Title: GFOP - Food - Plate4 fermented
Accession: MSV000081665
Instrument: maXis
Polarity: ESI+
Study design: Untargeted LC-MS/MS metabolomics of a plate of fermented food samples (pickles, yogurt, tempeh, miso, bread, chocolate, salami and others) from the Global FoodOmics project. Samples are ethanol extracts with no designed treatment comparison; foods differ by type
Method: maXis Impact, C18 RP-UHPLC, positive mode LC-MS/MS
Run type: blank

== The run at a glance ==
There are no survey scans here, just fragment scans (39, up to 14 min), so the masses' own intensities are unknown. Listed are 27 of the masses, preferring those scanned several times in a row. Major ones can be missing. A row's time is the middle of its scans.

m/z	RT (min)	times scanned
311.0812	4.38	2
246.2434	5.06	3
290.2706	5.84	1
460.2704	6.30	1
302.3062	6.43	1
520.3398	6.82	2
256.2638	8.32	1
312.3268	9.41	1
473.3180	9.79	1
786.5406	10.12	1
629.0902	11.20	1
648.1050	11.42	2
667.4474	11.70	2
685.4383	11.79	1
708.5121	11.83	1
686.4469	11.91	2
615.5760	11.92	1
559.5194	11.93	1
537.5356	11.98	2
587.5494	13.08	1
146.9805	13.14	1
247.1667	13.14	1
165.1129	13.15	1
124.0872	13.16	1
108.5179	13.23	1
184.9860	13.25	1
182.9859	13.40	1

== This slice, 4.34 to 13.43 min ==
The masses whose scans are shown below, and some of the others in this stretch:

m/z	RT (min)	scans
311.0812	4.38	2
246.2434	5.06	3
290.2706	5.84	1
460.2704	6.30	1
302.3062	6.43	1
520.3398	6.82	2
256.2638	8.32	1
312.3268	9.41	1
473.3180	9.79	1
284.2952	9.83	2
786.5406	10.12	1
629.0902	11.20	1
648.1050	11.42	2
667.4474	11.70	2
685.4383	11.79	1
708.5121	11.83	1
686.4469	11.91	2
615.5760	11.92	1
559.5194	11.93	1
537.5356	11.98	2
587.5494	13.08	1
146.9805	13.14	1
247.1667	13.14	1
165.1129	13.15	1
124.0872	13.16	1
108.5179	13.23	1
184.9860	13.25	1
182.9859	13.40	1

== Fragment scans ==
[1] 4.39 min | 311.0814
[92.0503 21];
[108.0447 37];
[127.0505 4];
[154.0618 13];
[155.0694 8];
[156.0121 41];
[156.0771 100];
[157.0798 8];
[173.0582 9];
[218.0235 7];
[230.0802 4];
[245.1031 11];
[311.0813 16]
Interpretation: Assigned ions: 156.0771 C6H10N3O2+, 156.0121 C6H6NO2S+, 108.0447 C6H6NO+. Likely Sulfadimethoxine, COc1cc(NS(=O)(=O)c2ccc(N)cc2)nc(OC)n1 (C12H14N4O4S, [M+H]+). Likely class: Benzene and substituted derivatives.
Candidates for C12H14N4O4S [M+H]+, with the chance of each:
  Sulfadimethoxine, COc1cc(NS(=O)(=O)c2ccc(N)cc2)nc(OC)n1 (0.79)
  sulphamoprine, COc1cc(OC)nc(NS(=O)(=O)c2ccc(N)cc2)n1 (0.09)
  Sulfadoxine, COc1ncnc(NS(=O)(=O)c2ccc(N)cc2)c1OC (0.05)
  not listed (0.07)

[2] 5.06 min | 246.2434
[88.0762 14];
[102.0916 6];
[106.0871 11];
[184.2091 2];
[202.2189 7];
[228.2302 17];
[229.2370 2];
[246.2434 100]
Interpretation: Ion formula C14H32NO2+; adduct and structure open. A better scan would help confirm this.

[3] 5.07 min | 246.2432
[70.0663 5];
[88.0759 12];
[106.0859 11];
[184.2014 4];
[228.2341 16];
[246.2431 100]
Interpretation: Ion formula C14H32NO2+; adduct and structure open. A better scan would help confirm this.

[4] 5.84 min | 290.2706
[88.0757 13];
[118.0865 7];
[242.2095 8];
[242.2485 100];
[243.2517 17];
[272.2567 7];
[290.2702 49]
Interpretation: Fragments: 242.2485 C15H32NO+, 118.0865 C5H12NO2+, 88.0757 C4H10NO+. C16H36NO3+; most likely C16H35NO3 as [M+H]+. No structure assigned.
Candidates for C16H35NO3 [M+H]+, with the chance of each:
  N,N-bis(2-hydroxyethyl)dodecan-1-amine oxide, CCCCCCCCCCCC[N+]([O-])(CCO)CCO (0.46)
  not listed (0.54)

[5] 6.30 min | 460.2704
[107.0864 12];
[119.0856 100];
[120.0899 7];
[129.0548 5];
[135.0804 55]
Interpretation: Low-mass fragments fit 119.0856 C9H11+, 107.0864 C8H11+. No confident formula. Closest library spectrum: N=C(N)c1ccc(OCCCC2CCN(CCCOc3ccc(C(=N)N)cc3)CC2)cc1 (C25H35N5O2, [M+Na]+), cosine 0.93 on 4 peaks; too weak to name it.

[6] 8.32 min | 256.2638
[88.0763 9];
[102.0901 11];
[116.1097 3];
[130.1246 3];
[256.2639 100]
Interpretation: Ion formula C16H34NO+; adduct and structure open. A better scan would help confirm this.

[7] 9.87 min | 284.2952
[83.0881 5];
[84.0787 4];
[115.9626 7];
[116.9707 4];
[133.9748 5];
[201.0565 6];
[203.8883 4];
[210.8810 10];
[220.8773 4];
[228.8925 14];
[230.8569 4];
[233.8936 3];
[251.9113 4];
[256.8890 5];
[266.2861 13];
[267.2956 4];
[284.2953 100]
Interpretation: Ion formula C18H38NO+; adduct and structure open. A better scan would help confirm this.

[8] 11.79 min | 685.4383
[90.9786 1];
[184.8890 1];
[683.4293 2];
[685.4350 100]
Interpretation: Tentative composition C42H63NaO4P+. Another ion of the same compound would help confirm this.

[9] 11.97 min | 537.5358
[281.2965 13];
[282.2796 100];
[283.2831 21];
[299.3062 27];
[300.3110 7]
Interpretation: Tentatively N-[2-(hexadecanoylamino)ethyl]hexadecanamide, CCCCCCCCCCCCCCCC(=O)NCCNC(=O)CCCCCCCCCCCCCCC or a related isomer (C34H68N2O2, [M+H]+). A better scan would help confirm this.

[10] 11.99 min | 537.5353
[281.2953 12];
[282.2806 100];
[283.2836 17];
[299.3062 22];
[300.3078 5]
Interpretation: Assigned ions: 299.3062 C18H39N2O+, 282.2806 C18H36NO+, 281.2953 C18H37N2+. Tentatively N-[2-(hexadecanoylamino)ethyl]hexadecanamide, CCCCCCCCCCCCCCCC(=O)NCCNC(=O)CCCCCCCCCCCCCCC or a related isomer (C34H68N2O2, [M+H]+). Likely class: Fatty Acyls.

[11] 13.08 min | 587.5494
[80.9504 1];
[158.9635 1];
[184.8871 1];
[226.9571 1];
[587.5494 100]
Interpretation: Likely inorganic or metal-containing ion.

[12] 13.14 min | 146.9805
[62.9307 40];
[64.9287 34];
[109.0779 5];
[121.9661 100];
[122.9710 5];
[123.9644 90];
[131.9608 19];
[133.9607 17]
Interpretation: Likely inorganic or metal-containing ion.

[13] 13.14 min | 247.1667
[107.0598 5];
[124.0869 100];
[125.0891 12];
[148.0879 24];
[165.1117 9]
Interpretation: Assigned ions: 148.0879 C8H10N3+, 124.0869 C6H10N3+, 107.0598 C6H7N2+. Tentative composition C12H19N6+.

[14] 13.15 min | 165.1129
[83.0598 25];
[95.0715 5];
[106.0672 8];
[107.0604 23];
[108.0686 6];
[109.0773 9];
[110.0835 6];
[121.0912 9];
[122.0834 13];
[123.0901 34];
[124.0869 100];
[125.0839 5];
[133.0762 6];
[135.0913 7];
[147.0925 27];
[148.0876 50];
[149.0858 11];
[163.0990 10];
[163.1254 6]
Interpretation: Assigned ions: 148.0876 C8H10N3+, 124.0869 C6H10N3+. Tentative composition C8H13N4+.

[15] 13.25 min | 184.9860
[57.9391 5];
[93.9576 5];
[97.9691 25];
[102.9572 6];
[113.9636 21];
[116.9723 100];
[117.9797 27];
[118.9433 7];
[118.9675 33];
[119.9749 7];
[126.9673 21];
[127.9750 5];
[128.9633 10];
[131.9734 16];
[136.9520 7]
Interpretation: Likely inorganic or metal-containing ion.

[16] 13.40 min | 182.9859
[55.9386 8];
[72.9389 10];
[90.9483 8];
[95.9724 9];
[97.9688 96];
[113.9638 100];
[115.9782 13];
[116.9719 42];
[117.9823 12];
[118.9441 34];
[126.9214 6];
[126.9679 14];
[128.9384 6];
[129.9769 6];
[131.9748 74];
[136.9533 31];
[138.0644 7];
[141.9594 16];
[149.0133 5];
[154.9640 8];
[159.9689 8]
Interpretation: Likely inorganic or metal-containing ion.

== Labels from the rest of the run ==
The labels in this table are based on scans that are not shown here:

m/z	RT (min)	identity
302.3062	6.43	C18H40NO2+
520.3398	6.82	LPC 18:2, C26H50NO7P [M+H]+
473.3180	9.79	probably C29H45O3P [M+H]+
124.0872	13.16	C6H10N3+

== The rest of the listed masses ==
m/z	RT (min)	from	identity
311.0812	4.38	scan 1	likely Sulfadimethoxine, C12H14N4O4S [M+H]+, often an added standard
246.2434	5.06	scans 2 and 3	probably C14H32NO2+
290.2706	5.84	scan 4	probably C16H35NO3 [M+H]+
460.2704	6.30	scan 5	unknown
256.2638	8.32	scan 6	probably C16H34NO+
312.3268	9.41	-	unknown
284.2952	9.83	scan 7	probably C18H38NO+
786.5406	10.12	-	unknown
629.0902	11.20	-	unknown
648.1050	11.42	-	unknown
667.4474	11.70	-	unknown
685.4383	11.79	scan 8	tentatively C42H63NaO4P+
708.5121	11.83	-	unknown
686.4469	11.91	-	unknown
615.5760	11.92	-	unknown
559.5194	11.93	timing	probably [M+Na]+ of the molecule that gives 537.5356 (tentatively N-[2-(hexadecanoylamino)ethyl]hexadecanamide or an isomer), usually a lab contaminant
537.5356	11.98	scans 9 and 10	tentatively N-[2-(hexadecanoylamino)ethyl]hexadecanamide or an isomer, C34H68N2O2 [M+H]+, usually a lab contaminant
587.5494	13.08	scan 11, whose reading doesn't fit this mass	unknown
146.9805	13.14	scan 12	probably an inorganic or metal-containing ion
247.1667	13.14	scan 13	tentatively C12H19N6+
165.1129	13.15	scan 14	tentatively C8H13N4+
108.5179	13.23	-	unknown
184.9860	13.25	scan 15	probably an inorganic or metal-containing ion
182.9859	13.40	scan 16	probably an inorganic or metal-containing ion

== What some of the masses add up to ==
- At 11.98 min, 2 masses probably come from one molecule, tentatively N-[2-(hexadecanoylamino)ethyl]hexadecanamide or an isomer (C34H68N2O2), usually a lab contaminant: 537.5356 [M+H]+ and 559.5194 [M+Na]+.